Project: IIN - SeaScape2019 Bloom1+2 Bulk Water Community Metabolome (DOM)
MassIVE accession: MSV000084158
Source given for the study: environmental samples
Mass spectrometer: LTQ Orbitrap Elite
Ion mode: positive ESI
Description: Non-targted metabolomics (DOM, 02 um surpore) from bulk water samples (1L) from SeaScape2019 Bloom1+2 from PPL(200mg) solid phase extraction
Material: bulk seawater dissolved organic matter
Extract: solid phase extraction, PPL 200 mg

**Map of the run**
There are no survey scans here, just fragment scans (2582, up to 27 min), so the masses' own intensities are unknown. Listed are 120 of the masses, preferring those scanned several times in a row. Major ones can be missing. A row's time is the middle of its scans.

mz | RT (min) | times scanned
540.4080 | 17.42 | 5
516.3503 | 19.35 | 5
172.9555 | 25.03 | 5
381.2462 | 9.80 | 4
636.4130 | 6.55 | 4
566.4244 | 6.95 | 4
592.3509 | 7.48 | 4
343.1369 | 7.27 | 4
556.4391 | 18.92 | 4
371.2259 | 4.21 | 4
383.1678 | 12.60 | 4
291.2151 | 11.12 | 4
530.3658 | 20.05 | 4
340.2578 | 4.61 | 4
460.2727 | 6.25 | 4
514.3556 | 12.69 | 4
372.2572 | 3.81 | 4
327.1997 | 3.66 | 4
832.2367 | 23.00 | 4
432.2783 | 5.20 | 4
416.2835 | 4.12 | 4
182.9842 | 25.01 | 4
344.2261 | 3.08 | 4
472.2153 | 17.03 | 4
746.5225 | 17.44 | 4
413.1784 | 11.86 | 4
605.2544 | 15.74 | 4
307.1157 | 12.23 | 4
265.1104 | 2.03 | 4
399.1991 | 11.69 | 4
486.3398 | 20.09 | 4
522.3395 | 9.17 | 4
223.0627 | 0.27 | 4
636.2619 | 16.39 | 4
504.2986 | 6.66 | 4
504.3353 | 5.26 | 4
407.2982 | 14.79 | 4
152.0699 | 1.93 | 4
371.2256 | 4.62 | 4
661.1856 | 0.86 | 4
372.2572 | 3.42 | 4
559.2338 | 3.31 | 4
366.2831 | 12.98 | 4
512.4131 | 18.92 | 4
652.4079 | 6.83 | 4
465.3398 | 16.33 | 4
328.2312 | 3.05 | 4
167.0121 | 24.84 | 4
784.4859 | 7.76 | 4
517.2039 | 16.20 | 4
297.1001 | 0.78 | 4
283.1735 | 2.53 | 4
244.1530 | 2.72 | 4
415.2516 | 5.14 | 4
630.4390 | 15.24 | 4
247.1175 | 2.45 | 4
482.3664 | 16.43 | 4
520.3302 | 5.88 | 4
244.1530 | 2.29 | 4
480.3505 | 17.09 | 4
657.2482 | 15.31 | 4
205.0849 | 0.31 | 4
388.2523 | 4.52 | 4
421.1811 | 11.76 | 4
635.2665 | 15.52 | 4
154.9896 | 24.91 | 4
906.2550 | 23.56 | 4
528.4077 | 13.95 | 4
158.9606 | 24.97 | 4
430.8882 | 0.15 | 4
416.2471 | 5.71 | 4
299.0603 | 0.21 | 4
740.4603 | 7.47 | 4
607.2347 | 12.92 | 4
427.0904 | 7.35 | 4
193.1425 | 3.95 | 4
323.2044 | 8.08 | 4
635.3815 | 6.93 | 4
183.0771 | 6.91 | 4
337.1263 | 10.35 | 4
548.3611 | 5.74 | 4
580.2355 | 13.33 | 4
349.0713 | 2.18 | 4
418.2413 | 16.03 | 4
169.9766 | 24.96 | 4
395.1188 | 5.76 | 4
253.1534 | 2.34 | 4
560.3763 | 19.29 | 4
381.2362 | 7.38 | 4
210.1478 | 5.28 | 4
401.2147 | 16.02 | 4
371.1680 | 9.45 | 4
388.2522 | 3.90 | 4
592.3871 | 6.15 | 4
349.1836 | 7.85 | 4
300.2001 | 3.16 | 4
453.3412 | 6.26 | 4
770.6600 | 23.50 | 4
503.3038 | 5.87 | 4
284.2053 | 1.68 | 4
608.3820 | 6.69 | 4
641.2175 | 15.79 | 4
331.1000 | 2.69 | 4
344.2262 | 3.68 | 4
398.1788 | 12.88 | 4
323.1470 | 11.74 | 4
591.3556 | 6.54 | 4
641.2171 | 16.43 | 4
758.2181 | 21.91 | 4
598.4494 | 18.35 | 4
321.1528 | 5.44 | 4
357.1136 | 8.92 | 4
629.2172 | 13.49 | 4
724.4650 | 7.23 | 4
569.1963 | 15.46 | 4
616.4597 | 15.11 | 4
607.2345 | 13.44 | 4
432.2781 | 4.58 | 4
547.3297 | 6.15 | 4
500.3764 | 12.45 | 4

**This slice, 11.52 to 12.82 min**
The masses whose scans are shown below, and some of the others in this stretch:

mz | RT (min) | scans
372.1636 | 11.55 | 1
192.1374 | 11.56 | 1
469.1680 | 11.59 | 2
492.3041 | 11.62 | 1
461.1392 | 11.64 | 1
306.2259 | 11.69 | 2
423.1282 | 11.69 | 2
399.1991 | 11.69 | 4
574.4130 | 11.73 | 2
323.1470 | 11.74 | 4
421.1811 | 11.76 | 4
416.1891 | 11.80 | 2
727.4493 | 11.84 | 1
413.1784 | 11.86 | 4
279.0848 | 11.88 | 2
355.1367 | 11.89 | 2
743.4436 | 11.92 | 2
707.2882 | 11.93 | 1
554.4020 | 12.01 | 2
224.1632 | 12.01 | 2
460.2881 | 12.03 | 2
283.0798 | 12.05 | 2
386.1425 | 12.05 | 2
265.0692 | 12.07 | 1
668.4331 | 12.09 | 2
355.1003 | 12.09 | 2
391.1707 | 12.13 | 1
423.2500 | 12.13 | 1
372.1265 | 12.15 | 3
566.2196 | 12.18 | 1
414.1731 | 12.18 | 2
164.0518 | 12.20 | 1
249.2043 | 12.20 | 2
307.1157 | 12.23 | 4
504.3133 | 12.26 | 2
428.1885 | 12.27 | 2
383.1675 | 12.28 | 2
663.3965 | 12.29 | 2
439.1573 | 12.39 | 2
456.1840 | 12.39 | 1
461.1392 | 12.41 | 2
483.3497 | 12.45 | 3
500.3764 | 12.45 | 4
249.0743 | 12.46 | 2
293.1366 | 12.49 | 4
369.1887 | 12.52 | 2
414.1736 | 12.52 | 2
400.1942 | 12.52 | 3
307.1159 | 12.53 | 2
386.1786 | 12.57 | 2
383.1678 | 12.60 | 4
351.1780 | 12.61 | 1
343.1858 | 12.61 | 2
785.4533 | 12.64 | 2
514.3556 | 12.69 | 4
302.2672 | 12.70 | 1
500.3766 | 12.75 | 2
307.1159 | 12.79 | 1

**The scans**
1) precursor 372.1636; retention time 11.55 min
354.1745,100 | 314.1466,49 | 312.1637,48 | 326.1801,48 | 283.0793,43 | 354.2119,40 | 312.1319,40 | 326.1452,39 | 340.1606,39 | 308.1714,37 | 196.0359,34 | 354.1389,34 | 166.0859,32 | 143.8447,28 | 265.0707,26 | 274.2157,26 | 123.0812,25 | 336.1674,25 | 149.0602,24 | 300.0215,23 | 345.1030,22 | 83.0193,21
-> Fragments with one fitting formula: 166.0859 C9H12NO2+.

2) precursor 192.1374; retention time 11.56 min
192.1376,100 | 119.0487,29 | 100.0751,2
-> Composition C12H18NO+; not identified further.
Peak assignments:
  100.0751 C5H10NO+ loss of C7H8
  119.0487 C8H7O+ loss of C4H11N
  192.1376 C12H18NO+ (precursor)

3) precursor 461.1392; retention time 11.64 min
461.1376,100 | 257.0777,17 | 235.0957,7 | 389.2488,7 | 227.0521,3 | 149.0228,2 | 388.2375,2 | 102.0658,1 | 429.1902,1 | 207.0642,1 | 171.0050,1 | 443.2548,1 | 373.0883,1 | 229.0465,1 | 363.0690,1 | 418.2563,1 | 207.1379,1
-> Ion C21H26NaO10+, likely [M+Na]+ of C21H26O10; structure open.
Peak assignments:
  149.0228 C8H5O3+
  207.0642 C11H11O4+
  207.1379 C13H19O2+
  227.0521 C8H12NaO6+
  229.0465 C11H10NaO4+
  235.0957 C13H15O4+
  257.0777 C13H14NaO4+
  363.0690 C17H15O9+
  373.0883 C17H18NaO8+ loss of C4H8O2
  461.1376 C21H26NaO10+ (precursor)

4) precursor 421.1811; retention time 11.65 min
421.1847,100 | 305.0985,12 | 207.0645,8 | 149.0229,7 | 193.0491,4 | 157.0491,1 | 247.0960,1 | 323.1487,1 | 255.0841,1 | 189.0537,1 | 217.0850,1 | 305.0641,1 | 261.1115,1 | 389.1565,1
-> Candidate ion formulas, none certain: C20H30NaO8+, score 0.64. Top candidate: [M+Na]+ of C20H30O8. Assuming C20H30NaO8+: fragment formulas: 389.1565 C19H26NaO7+, 323.1487 C17H23O6+, 305.0985 C14H18NaO6+, 261.1115 C15H17O4+, 247.0960 C14H15O4+, 217.0850 C13H13O3+, 207.0645 C11H11O4+, 193.0491 C10H9O4+, 189.0537 C11H9O3+, 157.0491 C7H9O4+, 149.0229 C8H5O3+.

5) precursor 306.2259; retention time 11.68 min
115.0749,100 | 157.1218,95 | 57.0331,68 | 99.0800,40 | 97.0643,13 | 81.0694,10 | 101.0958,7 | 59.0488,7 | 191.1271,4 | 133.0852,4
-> Ion C15H32NO5+, likely [M+NH4]+ of C15H28O5; structure open.
Chance of each structure for C15H28O5 [M+NH4]+:
  C=CCOCC(C)OCC(C)OCC(C)OCC1CO1 (in silico) (0.09)
  C=CCOC(C)COC(C)COC(C)COCC1CO1 (0.04)
  not listed (0.87)
Peak assignments:
  57.0331 C3H5O+
  59.0488 C3H7O+
  81.0694 C6H9+
  97.0643 C6H9O+
  99.0800 C6H11O+
  101.0958 C6H13O+
  115.0749 C6H11O2+
  133.0852 C6H13O3+
  157.1218 C9H17O2+
  191.1271 C9H19O4+

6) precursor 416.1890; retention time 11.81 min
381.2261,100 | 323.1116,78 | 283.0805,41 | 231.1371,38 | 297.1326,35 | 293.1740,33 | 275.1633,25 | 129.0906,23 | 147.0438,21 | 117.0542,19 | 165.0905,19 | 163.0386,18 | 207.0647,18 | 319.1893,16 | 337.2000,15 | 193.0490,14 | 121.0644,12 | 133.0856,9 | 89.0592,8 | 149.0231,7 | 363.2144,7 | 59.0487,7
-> Ion C19H30NO9+, likely [M+NH4]+ of C19H26O9; structure open. A better scan would help confirm this.
Peak assignments:
  59.0487 C3H7O+
  89.0592 C4H9O2+
  117.0542 C5H9O3+
  121.0644 C8H9O+
  129.0906 C7H13O2+
  133.0856 C6H13O3+
  147.0438 C9H7O2+
  149.0231 C8H5O3+
  163.0386 C9H7O3+
  165.0905 C10H13O2+
  193.0490 C10H9O4+
  207.0647 C11H11O4+
  231.1371 C15H19O2+
  275.1633 C17H23O3+
  283.0805 C13H15O7+
  293.1740 C17H25O4+
  297.1326 C15H21O6+
  323.1116 C16H19O7+

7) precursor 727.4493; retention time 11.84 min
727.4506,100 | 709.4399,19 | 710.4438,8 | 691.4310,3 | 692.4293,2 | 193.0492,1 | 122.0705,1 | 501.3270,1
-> Ion C41H63N2O9+, likely [M+H]+ of C41H62N2O9; structure open.
Peak assignments:
  193.0492 C10H9O4+
  691.4310 C41H59N2O7+ loss of 2 H2O
  709.4399 C41H61N2O8+ loss of H2O
  727.4506 C41H63N2O9+ (precursor)

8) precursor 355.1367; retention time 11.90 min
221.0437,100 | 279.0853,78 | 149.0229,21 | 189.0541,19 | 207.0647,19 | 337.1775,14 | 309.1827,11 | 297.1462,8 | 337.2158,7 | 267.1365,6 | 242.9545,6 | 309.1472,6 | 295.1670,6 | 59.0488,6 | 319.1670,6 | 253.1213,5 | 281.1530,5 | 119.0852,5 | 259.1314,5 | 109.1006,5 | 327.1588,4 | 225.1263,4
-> Ion C17H23O8+, likely [M+H]+ of C17H22O8; structure open.
Peak assignments:
  59.0488 C3H7O+
  109.1006 C8H13+
  119.0852 C9H11+
  149.0229 C8H5O3+
  189.0541 C11H9O3+
  207.0647 C11H11O4+
  221.0437 C11H9O5+
  225.1263 C16H17O+
  259.1314 C16H19O3+ loss of CH4O5
  279.0853 C14H15O6+ loss of C3H8O2

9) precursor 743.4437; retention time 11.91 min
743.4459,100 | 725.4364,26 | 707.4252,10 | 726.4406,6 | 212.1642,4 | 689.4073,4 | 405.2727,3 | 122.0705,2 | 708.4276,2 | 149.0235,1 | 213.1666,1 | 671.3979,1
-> Tentative composition C41H63N2O10+.
Peak assignments:
  149.0235 C8H5O3+
  212.1642 C12H22NO2+
  405.2727 C23H37N2O4+
  707.4252 C41H59N2O8+ loss of 2 H2O
  725.4364 C41H61N2O9+ loss of H2O
  743.4459 C41H63N2O10+ (precursor)

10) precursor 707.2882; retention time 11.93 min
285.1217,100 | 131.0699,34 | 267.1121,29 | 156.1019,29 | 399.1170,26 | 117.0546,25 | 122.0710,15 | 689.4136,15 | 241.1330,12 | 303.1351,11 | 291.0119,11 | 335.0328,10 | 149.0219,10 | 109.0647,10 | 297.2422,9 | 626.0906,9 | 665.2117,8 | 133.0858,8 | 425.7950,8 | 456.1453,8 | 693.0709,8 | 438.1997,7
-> Candidate ion formulas, none certain: C37H47N4O6S2+, score 0.12. Fragments with one fitting formula: 156.1019 C8H14NO2+, 133.0858 C6H13O3+, 131.0699 C6H11O3+, 122.0710 C6H8N3+, 117.0546 C5H9O3+, 109.0647 C7H9O+.

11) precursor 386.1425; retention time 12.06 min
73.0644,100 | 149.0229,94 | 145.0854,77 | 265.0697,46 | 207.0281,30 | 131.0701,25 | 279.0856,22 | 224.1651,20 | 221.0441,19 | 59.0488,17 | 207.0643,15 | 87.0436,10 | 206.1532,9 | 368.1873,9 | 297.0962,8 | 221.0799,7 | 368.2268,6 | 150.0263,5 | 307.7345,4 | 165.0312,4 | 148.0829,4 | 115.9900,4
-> Tentative composition C17H24NO9+.
Peak assignments:
  59.0488 C3H7O+
  73.0644 C4H9O+
  87.0436 C4H7O2+
  131.0701 C6H11O3+
  145.0854 C7H13O3+
  149.0229 C8H5O3+
  206.1532 C13H20NO+
  207.0281 C10H7O5+
  207.0643 C11H11O4+
  221.0441 C11H9O5+
  221.0799 C12H13O4+
  265.0697 C13H13O6+
  279.0856 C14H15O6+
  297.0962 C14H17O7+ loss of C3H7NO2

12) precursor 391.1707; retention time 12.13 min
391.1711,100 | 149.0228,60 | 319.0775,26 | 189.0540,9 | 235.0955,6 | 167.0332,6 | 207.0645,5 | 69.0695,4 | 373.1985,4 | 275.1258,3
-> Tentative composition C19H28NaO7+.
Peak assignments:
  69.0695 C5H9+
  149.0228 C8H5O3+
  167.0332 C8H7O4+
  189.0540 C11H9O3+
  207.0645 C11H11O4+
  235.0955 C13H15O4+
  275.1258 C16H19O4+
  319.0775 C14H16NaO7+ loss of C5H12
  391.1711 C19H28NaO7+ (precursor)

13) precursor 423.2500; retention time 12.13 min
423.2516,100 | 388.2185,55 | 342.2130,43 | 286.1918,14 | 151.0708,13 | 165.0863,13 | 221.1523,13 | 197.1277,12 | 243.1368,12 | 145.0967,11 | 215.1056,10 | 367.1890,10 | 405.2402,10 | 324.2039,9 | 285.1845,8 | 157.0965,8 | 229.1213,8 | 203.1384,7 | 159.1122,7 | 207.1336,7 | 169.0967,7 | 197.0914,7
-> Precursor loses H2O to 405.2402, C4H8 to 367.1890. Fragments with one fitting formula: 169.0967 C8H13N2O2+, 159.1122 C7H15N2O2+, 157.0965 C7H13N2O2+, 145.0967 C6H13N2O2+.

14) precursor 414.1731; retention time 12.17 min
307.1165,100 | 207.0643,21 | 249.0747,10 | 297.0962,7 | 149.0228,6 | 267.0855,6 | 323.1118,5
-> Ion C19H28NO9+, likely [M+NH4]+ of C19H24O9; structure open.
Peak assignments:
  149.0228 C8H5O3+
  207.0643 C11H11O4+
  249.0747 C13H13O5+
  267.0855 C13H15O6+
  297.0962 C14H17O7+
  307.1165 C16H19O6+
  323.1118 C16H19O7+ loss of C3H9NO2

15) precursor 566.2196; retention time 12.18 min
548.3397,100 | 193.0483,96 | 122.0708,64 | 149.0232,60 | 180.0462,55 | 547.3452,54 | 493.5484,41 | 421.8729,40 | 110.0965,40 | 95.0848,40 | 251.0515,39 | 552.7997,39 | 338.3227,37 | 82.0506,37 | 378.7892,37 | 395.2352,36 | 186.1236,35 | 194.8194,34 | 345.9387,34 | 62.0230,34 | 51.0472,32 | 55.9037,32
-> Tentative composition C27H36NO12+. A better scan would help confirm this.

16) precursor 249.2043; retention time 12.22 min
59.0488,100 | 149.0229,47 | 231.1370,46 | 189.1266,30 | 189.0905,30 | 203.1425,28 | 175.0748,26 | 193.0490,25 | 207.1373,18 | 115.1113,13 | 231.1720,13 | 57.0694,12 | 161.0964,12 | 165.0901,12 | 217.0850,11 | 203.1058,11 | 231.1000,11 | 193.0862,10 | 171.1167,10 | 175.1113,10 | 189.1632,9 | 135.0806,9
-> Ion C13H29O4+, likely [M+H]+ of C13H28O4; structure open.

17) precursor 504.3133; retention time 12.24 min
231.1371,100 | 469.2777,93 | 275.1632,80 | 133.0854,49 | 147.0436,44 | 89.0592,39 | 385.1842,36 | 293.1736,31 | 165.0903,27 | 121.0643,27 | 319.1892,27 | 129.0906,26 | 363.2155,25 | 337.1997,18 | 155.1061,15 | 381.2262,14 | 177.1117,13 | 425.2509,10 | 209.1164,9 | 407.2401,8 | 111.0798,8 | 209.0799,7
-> Ion C25H46NO9+, likely [M+NH4]+ of C25H42O9; structure open.
Peak assignments:
  89.0592 C4H9O2+
  111.0798 C7H11O+
  121.0643 C8H9O+
  129.0906 C7H13O2+
  133.0854 C6H13O3+
  147.0436 C9H7O2+
  155.1061 C9H15O2+
  165.0903 C10H13O2+
  177.1117 C8H17O4+
  209.0799 C11H13O4+
  209.1164 C12H17O3+
  231.1371 C15H19O2+
  275.1632 C17H23O3+
  407.2401 C23H35O6+
  425.2509 C23H37O7+
  469.2777 C25H41O8+ loss of H2O + NH3

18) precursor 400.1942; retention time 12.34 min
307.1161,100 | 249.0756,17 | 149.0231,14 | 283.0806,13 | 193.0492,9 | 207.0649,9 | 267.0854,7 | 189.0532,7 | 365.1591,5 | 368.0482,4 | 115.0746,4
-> Ion C19H30NO8+, likely [M+NH4]+ of C19H26O8; structure open.
Peak assignments:
  115.0746 C6H11O2+
  149.0231 C8H5O3+
  189.0532 C11H9O3+
  193.0492 C10H9O4+
  207.0649 C11H11O4+
  267.0854 C13H15O6+
  283.0806 C13H15O7+
  307.1161 C16H19O6+
  365.1591 C19H25O7+ loss of H2O + NH3

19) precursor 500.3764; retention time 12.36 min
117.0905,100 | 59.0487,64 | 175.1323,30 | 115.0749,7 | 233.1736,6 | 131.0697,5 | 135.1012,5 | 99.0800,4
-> [M+NH4]+ of C24H50O9, probably PPG (8), CC(O)COC(C)COC(C)COC(C)COC(C)COC(C)COC(C)COC(C)CO.
Chance of each structure for C24H50O9 [M+NH4]+:
  PPG (8), CC(O)COC(C)COC(C)COC(C)COC(C)COC(C)COC(C)COC(C)CO (0.71)
  CC(O)COC(C)COC(C)COC(C)COCC(C)OCC(C)OCC(C)OCC(C)O (0.06)
  not listed (0.23)
Peak assignments:
  59.0487 C3H7O+
  99.0800 C6H11O+
  115.0749 C6H11O2+
  117.0905 C6H13O2+
  131.0697 C6H11O3+
  135.1012 C6H15O3+
  175.1323 C9H19O3+
  233.1736 C12H25O4+

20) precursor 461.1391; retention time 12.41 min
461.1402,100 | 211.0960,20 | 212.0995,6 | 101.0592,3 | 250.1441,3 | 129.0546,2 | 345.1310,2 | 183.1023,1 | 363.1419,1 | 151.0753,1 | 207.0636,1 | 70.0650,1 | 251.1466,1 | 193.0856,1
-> Tentative composition C21H26NaO10+. A better scan would help confirm this.
Peak assignments:
  101.0592 C5H9O2+
  129.0546 C6H9O3+
  151.0753 C9H11O2+
  193.0856 C11H13O3+
  207.0636 C11H11O4+
  211.0960 C11H15O4+
  363.1419 C19H23O7+ loss of C2H3NaO3
  461.1402 C21H26NaO10+ (precursor)

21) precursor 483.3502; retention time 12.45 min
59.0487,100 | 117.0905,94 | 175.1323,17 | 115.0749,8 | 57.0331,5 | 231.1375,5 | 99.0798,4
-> Elutes with scan 19, and together they fit one molecule, C24H50O9, as [M+NH4]+ there and [M+H]+ here. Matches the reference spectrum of PPG (8). Formula C24H50O9, ion [M+H]+, structure O(CC(C)OCC(C)OCC(C)OCC(C)OCC(C)O)C(C)COC(C)COC(C)CO.
Peak assignments:
  57.0331 C3H5O+
  59.0487 C3H7O+
  99.0798 C6H11O+
  115.0749 C6H11O2+
  117.0905 C6H13O2+
  175.1323 C9H19O3+

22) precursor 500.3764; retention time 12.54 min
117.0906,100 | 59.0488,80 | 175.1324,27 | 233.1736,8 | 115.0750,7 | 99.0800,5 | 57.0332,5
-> [M+NH4]+ of C24H50O9, probably PPG (8), CC(O)COC(C)COC(C)COC(C)COC(C)COC(C)COC(C)COC(C)CO.
Chance of each structure for C24H50O9 [M+NH4]+:
  PPG (8), CC(O)COC(C)COC(C)COC(C)COC(C)COC(C)COC(C)COC(C)CO (0.72)
  CC(O)COC(C)COC(C)COC(C)COCC(C)OCC(C)OCC(C)OCC(C)O (0.06)
  not listed (0.22)
Peak assignments:
  57.0332 C3H5O+
  59.0488 C3H7O+
  99.0800 C6H11O+
  115.0750 C6H11O2+
  117.0906 C6H13O2+
  175.1324 C9H19O3+
  233.1736 C12H25O4+

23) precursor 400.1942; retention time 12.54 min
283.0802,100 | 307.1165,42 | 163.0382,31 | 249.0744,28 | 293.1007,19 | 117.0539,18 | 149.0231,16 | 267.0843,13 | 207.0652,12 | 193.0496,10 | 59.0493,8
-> Ion C19H30NO8+, likely [M+NH4]+ of C19H26O8; structure open.
Peak assignments:
  59.0493 C3H7O+
  117.0539 C5H9O3+
  149.0231 C8H5O3+
  163.0382 C9H7O3+
  193.0496 C10H9O4+
  207.0652 C11H11O4+
  267.0843 C13H15O6+
  283.0802 C13H15O7+
  307.1165 C16H19O6+

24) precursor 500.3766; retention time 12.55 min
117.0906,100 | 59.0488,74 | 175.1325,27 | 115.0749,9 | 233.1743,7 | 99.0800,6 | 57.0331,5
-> [M+NH4]+ of C24H50O9, probably PPG (8), CC(O)COC(C)COC(C)COC(C)COC(C)COC(C)COC(C)COC(C)CO.
Chance of each structure for C24H50O9 [M+NH4]+:
  PPG (8), CC(O)COC(C)COC(C)COC(C)COC(C)COC(C)COC(C)COC(C)CO (0.72)
  CC(O)COC(C)COC(C)COC(C)COCC(C)OCC(C)OCC(C)OCC(C)O (0.06)
  not listed (0.22)
Peak assignments:
  57.0331 C3H5O+
  59.0488 C3H7O+
  99.0800 C6H11O+
  115.0749 C6H11O2+
  117.0906 C6H13O2+
  175.1325 C9H19O3+
  233.1743 C12H25O4+

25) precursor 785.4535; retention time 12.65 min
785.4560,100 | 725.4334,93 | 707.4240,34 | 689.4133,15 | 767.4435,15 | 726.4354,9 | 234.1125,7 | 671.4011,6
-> Precursor loses H2O to 767.4435, C2H4O2 to 725.4334.

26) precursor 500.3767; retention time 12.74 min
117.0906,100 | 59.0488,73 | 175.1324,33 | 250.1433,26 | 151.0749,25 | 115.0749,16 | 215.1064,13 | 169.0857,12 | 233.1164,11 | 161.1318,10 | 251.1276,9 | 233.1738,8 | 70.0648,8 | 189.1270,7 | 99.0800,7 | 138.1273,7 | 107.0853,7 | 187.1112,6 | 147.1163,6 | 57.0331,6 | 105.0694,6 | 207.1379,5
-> Tentative composition C24H54NO9+.
Peak assignments:
  57.0331 C3H5O+
  59.0488 C3H7O+
  99.0800 C6H11O+
  105.0694 C8H9+
  107.0853 C8H11+
  115.0749 C6H11O2+
  117.0906 C6H13O2+
  147.1163 C11H15+
  151.0749 C9H11O2+
  161.1318 C12H17+
  169.0857 C9H13O3+
  175.1324 C9H19O3+
  187.1112 C13H15O+
  189.1270 C13H17O+
  207.1379 C13H19O2+
  215.1064 C14H15O2+
  233.1164 C14H17O3+
  233.1738 C12H25O4+
  250.1433 C14H20NO3+
  251.1276 C14H19O4+

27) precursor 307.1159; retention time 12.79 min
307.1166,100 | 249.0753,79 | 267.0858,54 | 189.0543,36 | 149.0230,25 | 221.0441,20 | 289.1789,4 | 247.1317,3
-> Tentative composition C16H19O6+.
Peak assignments:
  149.0230 C8H5O3+
  189.0543 C11H9O3+
  221.0441 C11H9O5+ loss of C5H10O
  249.0753 C13H13O5+ loss of C3H6O
  267.0858 C13H15O6+ loss of C3H4
  307.1166 C16H19O6+ (precursor)

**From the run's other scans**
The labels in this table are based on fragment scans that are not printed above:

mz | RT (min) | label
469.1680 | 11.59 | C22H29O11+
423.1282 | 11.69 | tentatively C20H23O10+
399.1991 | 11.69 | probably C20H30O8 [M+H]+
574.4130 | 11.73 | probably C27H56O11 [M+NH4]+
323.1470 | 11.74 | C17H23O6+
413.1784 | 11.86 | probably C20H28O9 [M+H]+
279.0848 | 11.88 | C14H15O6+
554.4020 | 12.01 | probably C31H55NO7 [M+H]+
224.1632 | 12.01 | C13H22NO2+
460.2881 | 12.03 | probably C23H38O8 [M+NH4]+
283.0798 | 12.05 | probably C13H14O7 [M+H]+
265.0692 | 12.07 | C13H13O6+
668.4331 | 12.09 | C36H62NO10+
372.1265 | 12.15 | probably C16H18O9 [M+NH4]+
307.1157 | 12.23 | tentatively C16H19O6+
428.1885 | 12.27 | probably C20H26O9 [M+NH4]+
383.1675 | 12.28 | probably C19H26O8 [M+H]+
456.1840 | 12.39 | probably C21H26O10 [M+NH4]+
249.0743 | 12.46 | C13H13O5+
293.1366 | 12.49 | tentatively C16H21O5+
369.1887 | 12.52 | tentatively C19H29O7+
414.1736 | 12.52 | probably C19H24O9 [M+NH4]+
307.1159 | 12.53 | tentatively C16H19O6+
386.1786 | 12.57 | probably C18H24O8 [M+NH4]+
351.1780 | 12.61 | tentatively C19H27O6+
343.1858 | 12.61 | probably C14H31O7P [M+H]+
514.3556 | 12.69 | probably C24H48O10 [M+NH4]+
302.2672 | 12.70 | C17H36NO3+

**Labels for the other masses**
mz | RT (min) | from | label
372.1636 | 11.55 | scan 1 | unassigned
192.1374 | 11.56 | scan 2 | C12H18NO+
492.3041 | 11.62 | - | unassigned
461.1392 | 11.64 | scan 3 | probably C21H26O10 [M+Na]+
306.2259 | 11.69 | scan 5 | probably C15H28O5 [M+NH4]+
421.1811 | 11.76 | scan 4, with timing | probably [M+Na]+ of the molecule that gives 399.1991 (C20H30O8)
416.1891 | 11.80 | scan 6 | probably C19H26O9 [M+NH4]+
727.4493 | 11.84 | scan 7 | probably C41H62N2O9 [M+H]+
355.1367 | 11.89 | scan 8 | probably C17H22O8 [M+H]+
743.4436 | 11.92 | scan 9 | tentatively C41H63N2O10+
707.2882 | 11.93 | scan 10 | unassigned
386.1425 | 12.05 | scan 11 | tentatively C17H24NO9+
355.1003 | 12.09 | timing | probably [M+H]+ of the molecule that gives 372.1265 (C16H18O9)
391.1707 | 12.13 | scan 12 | tentatively C19H28NaO7+
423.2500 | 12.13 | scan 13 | unassigned
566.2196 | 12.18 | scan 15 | tentatively C27H36NO12+
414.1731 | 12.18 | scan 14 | probably C19H24O9 [M+NH4]+
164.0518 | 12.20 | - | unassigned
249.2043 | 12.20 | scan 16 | probably C13H28O4 [M+H]+
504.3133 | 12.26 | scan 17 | probably C25H42O9 [M+NH4]+
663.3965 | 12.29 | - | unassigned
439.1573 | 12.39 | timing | probably [M+H]+ of the molecule that gives 456.1840 (C21H26O10)
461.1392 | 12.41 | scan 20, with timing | probably [M+Na]+ of the molecule that gives 456.1840 (C21H26O10)
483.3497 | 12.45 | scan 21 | putatively PPG (8), C24H50O9 [M+H]+, usually a lab contaminant
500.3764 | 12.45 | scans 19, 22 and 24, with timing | probably [M+NH4]+ of the molecule that gives 483.3497 (putatively PPG (8)), usually a lab contaminant
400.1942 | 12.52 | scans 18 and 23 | probably C19H26O8 [M+NH4]+
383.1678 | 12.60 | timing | probably [M+H]+ of the molecule that gives 400.1942 (C19H26O8)
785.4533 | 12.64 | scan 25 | unassigned
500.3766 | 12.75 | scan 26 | tentatively C24H54NO9+
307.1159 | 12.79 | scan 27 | tentatively C16H19O6+

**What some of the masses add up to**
- At 11.69 min, 2 masses probably come from one molecule, C20H30O8: 399.1991 [M+H]+ and 421.1811 [M+Na]+.
- At 12.15 min, 2 masses probably come from one molecule, C16H18O9: 372.1265 [M+NH4]+ and 355.1003 [M+H]+.
- At 12.39 min, 3 masses probably come from one molecule, C21H26O10: 456.1840 [M+NH4]+, 439.1573 [M+H]+ and 461.1392 [M+Na]+.
- At 12.45 min, 2 masses probably come from one molecule, putatively PPG (8) (C24H50O9), usually a lab contaminant: 483.3497 [M+H]+ and 500.3764 [M+NH4]+.
- At 12.52 min, 2 masses probably come from one molecule, C19H26O8: 400.1942 [M+NH4]+ and 383.1678 [M+H]+.